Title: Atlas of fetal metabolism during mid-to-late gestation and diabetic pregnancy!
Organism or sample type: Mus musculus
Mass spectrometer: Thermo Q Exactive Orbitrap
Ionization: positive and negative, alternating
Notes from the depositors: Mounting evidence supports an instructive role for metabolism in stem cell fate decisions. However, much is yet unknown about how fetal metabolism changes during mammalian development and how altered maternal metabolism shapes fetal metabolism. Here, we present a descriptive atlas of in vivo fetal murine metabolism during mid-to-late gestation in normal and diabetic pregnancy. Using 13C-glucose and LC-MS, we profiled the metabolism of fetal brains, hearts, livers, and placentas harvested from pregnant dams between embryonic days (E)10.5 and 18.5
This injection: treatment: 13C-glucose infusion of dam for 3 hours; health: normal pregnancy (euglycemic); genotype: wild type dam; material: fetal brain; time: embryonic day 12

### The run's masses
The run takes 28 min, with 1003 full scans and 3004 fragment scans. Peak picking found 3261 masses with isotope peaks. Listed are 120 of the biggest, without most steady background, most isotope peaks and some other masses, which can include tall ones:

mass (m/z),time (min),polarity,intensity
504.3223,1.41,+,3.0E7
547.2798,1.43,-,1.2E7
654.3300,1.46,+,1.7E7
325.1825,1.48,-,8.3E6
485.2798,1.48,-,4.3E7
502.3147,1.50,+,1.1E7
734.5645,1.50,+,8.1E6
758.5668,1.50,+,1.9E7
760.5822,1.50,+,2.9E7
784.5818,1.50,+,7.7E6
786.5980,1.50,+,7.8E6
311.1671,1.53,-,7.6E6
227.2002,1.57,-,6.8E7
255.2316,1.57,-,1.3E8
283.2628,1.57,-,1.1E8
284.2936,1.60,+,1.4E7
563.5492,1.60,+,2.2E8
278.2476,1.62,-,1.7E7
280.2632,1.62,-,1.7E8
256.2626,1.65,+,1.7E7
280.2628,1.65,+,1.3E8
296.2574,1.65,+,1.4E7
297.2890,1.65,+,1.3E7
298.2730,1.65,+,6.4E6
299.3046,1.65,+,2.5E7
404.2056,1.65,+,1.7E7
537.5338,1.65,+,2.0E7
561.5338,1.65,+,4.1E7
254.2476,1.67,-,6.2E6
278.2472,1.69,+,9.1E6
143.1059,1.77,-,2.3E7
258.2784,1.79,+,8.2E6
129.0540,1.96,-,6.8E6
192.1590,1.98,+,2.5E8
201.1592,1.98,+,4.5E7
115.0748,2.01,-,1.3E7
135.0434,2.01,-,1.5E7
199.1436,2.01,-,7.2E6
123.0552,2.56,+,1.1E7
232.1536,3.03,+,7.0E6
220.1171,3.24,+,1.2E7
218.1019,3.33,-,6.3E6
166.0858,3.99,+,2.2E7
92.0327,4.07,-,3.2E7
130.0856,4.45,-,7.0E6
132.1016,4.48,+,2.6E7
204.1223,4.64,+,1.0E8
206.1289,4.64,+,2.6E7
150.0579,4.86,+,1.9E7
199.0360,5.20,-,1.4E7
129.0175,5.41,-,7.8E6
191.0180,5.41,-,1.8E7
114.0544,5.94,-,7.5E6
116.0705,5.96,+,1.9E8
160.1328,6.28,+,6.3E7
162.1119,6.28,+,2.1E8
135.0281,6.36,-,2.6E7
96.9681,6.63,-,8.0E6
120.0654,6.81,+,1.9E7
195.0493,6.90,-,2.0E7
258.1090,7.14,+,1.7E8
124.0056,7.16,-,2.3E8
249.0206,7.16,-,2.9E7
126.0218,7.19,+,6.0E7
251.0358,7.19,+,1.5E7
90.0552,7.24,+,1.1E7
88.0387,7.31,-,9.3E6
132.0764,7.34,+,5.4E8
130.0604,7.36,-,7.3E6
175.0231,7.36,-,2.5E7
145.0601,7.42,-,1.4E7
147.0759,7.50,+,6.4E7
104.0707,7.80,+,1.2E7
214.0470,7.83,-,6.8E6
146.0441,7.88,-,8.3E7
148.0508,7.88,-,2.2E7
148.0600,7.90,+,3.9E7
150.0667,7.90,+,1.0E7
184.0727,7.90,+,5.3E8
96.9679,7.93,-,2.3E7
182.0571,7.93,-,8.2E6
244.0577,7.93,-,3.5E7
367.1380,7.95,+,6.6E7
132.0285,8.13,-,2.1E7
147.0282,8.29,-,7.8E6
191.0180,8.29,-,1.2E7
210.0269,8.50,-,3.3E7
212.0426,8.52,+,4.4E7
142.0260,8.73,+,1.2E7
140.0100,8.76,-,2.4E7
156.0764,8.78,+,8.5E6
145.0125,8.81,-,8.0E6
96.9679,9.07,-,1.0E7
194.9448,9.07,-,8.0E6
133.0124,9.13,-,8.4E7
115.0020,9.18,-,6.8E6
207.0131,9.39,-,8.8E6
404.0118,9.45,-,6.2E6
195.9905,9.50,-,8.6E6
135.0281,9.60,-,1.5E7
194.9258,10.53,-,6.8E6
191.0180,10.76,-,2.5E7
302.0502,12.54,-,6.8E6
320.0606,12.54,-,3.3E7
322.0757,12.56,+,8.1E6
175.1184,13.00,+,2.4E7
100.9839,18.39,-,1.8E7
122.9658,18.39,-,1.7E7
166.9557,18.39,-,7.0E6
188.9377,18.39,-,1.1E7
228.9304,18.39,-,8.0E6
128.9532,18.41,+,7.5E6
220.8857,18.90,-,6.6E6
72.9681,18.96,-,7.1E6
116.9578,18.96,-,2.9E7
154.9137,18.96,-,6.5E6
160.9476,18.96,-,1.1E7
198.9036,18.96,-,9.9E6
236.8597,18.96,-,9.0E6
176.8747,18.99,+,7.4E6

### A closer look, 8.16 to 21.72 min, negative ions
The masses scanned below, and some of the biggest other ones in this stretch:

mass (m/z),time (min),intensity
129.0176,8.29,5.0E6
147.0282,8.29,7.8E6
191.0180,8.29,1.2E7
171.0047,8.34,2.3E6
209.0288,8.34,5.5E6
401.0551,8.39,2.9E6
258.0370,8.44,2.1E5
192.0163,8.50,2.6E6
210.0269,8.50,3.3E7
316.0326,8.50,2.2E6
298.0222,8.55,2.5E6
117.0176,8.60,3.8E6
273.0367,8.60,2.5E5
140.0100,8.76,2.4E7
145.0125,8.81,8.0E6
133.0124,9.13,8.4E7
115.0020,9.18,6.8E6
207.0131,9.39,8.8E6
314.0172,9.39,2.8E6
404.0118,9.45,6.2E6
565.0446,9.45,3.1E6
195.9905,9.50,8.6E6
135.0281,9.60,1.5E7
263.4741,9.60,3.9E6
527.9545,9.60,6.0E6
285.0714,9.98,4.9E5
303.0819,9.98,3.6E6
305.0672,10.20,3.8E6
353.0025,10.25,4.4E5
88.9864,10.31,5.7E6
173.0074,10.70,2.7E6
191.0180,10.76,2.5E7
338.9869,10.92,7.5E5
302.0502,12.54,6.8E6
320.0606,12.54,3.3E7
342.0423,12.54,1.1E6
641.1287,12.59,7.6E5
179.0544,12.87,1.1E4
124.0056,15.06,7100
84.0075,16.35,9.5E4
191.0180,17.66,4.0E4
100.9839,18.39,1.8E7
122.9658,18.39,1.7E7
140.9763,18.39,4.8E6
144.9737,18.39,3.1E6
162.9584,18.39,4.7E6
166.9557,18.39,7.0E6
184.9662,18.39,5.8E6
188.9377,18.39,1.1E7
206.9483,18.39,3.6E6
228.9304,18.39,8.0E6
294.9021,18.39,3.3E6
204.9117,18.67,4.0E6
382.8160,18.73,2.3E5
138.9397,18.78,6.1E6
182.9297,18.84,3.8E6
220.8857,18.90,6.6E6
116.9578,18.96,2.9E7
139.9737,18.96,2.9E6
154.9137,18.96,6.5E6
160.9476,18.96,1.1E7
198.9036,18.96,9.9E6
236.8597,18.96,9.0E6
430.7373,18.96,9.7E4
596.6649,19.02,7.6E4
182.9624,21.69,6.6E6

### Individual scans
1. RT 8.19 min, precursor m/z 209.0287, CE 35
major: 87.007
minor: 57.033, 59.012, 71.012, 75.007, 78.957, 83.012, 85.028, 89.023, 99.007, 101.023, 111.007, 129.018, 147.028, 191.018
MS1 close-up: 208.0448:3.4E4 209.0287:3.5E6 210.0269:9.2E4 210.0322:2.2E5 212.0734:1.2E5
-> Best ion formula, uncertain: C6H9O8-. This ion alone may not settle the call. Much of the strong signal is not assigned to this ion.

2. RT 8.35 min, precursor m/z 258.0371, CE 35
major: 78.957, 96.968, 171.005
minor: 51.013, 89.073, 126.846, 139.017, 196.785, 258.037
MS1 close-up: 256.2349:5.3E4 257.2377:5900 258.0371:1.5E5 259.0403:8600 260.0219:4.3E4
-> Best ion formula, uncertain: C6H13NO8P-. A better scan would help confirm this. Much of the strong signal is not assigned to this ion.

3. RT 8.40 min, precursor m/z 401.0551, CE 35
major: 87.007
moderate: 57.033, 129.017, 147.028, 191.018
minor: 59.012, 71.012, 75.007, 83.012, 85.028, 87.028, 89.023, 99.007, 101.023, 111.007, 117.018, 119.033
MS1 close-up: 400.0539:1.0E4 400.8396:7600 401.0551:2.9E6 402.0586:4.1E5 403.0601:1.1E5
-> Best ion formula, uncertain: C12H17O15-. This ion alone may not settle the call. Much of the strong signal is not assigned to this ion.

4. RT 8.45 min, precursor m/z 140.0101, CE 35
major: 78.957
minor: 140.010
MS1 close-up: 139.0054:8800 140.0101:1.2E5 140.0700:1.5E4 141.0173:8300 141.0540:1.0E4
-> Best ion formula, uncertain: C2H7NO4P-. A better scan would help confirm this. Much of the strong signal is not assigned to this ion.

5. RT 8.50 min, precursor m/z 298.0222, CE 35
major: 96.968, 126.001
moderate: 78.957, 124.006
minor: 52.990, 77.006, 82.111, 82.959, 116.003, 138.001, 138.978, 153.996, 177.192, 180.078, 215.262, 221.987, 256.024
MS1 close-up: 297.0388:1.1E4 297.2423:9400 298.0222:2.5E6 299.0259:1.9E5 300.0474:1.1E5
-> Reads as inorganic or metal-containing ion. A better scan would help confirm this. (p = 0.78)

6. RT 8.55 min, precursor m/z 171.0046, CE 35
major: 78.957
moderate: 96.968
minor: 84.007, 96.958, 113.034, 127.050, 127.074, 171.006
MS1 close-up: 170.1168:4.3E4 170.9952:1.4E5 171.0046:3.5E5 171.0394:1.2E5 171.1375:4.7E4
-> The ion is C3H8O6P-. Much of the strong signal is not assigned to this ion. The spectrum may be mixed.

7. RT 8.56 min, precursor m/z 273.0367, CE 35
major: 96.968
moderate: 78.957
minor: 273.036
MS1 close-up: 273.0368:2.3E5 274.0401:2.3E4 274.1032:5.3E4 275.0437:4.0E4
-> The ion is C7H14O9P-. A better scan would help confirm this. Much of the strong signal is not assigned to this ion.

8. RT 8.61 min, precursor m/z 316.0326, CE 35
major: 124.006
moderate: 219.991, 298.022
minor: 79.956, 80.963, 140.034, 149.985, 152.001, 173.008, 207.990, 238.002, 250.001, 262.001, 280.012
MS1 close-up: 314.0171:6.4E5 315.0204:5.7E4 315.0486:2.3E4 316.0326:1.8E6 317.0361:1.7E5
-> Losses from the precursor: H2O to 298.022. Ranked ion formulas (unconfirmed): C11H11ClN3O6-, score 0.40. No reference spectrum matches.

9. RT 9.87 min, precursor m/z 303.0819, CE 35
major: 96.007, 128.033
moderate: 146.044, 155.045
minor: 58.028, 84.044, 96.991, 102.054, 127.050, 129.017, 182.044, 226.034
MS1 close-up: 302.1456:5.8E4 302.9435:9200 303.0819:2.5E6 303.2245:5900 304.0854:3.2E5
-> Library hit: spaglumic acid; C11H16N2O8; [M-H]-; CC(=O)NC(CC(=O)O)C(=O)NC(CCC(=O)O)C(=O)O. Isomers are not excluded. (Carboxylic acids and derivatives).
Fragment ions:
226.034 C9H8NO6- (C2H7NO2 lost)

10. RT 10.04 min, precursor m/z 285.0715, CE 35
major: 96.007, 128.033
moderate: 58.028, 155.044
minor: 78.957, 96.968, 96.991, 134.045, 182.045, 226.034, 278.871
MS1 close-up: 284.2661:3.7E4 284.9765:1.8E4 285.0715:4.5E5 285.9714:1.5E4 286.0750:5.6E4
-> Comes out with scan 9, and together they fit one molecule, C11H16N2O8, as [M-H]- there and [M-H-H2O]- here. The ion is then C11H13N2O7-.
Fragment ions:
134.045 C4H8NO4-
182.045 C8H8NO4-

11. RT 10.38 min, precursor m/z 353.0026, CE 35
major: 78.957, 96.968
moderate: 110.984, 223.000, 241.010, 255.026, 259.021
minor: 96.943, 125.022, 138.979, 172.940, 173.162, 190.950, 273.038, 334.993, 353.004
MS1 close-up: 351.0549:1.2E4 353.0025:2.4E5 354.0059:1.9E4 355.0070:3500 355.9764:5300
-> C7H15O12P2-; most likely C7H16O12P2 as [M-H]-. No structure assigned. Much of the strong signal is not assigned to this ion.

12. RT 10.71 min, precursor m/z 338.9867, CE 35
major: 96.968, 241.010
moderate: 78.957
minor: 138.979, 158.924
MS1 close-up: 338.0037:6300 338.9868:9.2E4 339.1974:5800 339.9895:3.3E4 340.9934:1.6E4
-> [M-H]- of Glucose-1,6-diphosphate (C6H14O12P2); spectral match. C(OP(=O)(O)O)C1OC(OP(=O)(O)O)C(O)C(O)C1O A positional isomer or stereoisomer could give the same spectrum. Class: Organic oxygen compounds > Organooxygen compounds.
Fragment ions:
241.010 C6H10O8P- (H3PO4 lost)

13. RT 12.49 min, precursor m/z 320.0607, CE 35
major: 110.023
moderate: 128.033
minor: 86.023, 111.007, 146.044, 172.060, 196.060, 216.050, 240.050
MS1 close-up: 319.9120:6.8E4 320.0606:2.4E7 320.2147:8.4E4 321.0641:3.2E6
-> C11H14NO10-; most likely C11H15NO10 as [M-H]-. No structure assigned. (p = 1.00). Likely class: Carboxylic acids and derivatives.
Candidates for C11H15NO10 [M-H]-, with the chance of each:
O=C(O)CCC(NC(=O)CC(O)(CC(=O)O)C(=O)O)C(=O)O (0.47)
O=C(O)CCC(NC(=O)C(O)(CC(=O)O)CC(=O)O)C(=O)O (0.30)
something else (0.23)
Fragment ions:
240.050 C10H10NO6- (CH4O4 lost)

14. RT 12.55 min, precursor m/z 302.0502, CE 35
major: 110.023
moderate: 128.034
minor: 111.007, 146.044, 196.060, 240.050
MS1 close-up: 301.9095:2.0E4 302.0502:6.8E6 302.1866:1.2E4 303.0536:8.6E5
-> C11H12NO9-; most likely C11H13NO9 as [M-H]-. No structure assigned. (p = 0.98). Likely class: Carboxylic acids and derivatives.
Candidates for C11H13NO9 [M-H]-, with the chance of each:
O=C(O)CCC(C(=O)O)N1C(=O)CC(O)(CC(=O)O)C1=O (0.12)
O=C(O)C=C(CC(=O)NC(CCC(=O)O)C(=O)O)C(=O)O (in silico) (0.11)
something else (0.77)

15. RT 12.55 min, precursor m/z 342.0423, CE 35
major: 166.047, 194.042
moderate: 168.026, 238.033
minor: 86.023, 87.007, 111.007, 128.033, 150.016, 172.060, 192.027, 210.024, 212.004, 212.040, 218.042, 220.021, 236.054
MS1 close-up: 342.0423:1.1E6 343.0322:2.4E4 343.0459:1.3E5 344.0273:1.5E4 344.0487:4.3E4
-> Elutes with scan 13, and the two masses fit one molecule, C11H15NO10, as [M-H]- there and [M+Na-2H]- here. The ion is then C11H13NNaO10-.
Fragment ions:
111.007 C3H4NaO3-
192.027 C7H7NNaO4-
212.040 C5H10NO8-
238.033 C8H9NNaO6-

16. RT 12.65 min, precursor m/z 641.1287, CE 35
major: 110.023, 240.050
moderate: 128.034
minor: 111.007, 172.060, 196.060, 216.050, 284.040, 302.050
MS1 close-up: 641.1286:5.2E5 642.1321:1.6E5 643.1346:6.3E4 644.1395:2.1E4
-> Elutes with scan 13, and the two masses fit one molecule, C11H15NO10, as [M-H]- there and [2M-H]- here. That would make the ion C22H29N2O20-.
Fragment ions:
216.050 C8H10NO6-
240.050 C10H10NO6-
284.040 C11H10NO8-

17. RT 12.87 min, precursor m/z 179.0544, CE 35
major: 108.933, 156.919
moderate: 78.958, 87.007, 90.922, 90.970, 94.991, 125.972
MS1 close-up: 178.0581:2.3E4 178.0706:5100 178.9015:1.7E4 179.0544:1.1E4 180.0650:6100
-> Best ion formula, uncertain: C6H11O6-. A better scan would help confirm this. Much of the strong signal is not assigned to this ion. The spectrum may be mixed.

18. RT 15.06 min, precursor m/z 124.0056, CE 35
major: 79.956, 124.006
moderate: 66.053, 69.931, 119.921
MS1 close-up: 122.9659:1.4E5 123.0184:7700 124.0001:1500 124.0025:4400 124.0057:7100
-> Reads as inorganic or metal-containing ion. (p = 0.65) The spectrum may be mixed.

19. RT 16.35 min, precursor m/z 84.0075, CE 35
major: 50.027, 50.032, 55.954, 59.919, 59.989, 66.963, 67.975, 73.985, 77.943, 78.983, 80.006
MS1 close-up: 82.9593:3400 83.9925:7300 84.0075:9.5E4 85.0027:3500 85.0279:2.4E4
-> Reads as inorganic or metal-containing ion. (p = 0.65)

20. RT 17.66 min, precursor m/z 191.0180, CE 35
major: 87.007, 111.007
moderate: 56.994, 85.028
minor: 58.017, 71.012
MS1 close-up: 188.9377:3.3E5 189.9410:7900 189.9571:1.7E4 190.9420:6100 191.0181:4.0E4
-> The ion is C6H7O7-. A better scan would help confirm this. Much of the strong signal is not assigned to this ion.

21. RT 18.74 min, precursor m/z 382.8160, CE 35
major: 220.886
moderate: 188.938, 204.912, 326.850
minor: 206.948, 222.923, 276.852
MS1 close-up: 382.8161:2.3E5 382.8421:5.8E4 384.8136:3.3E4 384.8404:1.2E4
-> Reads as inorganic or metal-containing ion. (p = 0.80)

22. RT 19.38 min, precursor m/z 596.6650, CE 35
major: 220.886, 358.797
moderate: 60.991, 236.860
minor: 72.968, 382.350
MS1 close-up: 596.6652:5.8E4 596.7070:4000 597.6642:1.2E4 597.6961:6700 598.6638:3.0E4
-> Reads as inorganic or metal-containing ion. (p = 0.80)

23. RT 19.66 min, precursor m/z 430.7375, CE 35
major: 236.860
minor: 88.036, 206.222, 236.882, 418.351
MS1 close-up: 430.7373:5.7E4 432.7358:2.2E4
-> Reads as inorganic or metal-containing ion. (p = 0.65)

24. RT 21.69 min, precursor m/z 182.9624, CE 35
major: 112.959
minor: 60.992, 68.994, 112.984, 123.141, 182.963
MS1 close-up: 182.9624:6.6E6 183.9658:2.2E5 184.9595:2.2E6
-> Ranked ion formulas (unconfirmed): C3H4ClN2O3S-, score 0.15. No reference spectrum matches.

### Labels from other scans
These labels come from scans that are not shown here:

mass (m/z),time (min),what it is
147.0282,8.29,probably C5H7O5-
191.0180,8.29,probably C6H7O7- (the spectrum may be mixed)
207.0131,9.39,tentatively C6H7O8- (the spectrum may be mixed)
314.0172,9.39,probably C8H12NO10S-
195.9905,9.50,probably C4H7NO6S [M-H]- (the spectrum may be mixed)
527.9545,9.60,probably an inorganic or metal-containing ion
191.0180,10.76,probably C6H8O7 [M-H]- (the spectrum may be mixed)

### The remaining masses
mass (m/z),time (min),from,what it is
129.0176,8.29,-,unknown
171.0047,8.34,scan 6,probably C3H8O6P- (the spectrum may be mixed)
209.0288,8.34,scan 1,tentatively C6H9O8- (the spectrum may be mixed)
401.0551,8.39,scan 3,tentatively C12H17O15- (the spectrum may be mixed)
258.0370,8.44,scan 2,tentatively C6H13NO8P- (the spectrum may be mixed)
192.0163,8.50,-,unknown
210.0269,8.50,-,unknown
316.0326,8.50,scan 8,unknown
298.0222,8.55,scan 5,probably an inorganic or metal-containing ion
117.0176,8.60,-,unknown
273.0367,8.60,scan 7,probably C7H14O9P- (the spectrum may be mixed)
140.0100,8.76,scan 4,tentatively C2H7NO4P- (the spectrum may be mixed)
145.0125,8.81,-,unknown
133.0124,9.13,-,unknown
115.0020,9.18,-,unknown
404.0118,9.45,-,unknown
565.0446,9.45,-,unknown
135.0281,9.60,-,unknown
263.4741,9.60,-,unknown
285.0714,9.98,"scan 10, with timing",probably [M-H-H2O]- of the molecule that gives 303.0819 (putatively spaglumic acid)
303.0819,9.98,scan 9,"putatively spaglumic acid, C11H16N2O8 [M-H]-"
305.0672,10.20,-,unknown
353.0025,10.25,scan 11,probably C7H16O12P2 [M-H]- (the spectrum may be mixed)
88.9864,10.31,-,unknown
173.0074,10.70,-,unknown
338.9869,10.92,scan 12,"putatively Glucose-1,6-diphosphate or an isomer, C6H14O12P2 [M-H]-"
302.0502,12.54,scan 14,probably C11H13NO9 [M-H]-
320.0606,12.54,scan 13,probably C11H15NO10 [M-H]-
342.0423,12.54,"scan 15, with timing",probably [M+Na-2H]- of the molecule that gives 320.0606 (C11H15NO10)
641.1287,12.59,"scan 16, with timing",probably [2M-H]- of the molecule that gives 320.0606 (C11H15NO10)
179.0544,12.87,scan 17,tentatively C6H11O6- (the spectrum may be mixed)
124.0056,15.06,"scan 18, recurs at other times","probably an inorganic or metal-containing ion (perhaps background, or a peak's tail)"
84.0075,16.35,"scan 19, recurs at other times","probably an inorganic or metal-containing ion (perhaps background, or a peak's tail)"
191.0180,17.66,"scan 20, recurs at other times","probably C6H7O7- (the spectrum may be mixed) (perhaps background, or a peak's tail)"
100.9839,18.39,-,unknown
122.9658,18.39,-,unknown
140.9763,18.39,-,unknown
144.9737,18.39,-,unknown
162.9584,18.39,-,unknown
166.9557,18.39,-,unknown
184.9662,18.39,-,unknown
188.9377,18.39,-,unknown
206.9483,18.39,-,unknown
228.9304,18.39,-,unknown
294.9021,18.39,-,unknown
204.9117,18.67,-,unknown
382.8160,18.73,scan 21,probably an inorganic or metal-containing ion
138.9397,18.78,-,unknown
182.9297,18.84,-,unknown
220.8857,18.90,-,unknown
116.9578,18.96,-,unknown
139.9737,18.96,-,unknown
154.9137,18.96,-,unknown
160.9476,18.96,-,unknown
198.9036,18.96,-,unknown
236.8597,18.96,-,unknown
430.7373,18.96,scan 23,probably an inorganic or metal-containing ion
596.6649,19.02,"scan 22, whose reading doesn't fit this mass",unknown
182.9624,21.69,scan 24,unknown

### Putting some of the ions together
- At 9.98 min, 2 masses probably come from one molecule, putatively spaglumic acid (C11H16N2O8): 303.0819 [M-H]- and 285.0714 [M-H-H2O]-.
- At 12.54 min, 3 masses probably come from one molecule, C11H15NO10: 320.0606 [M-H]-, 342.0423 [M+Na-2H]- and 641.1287 [2M-H]-.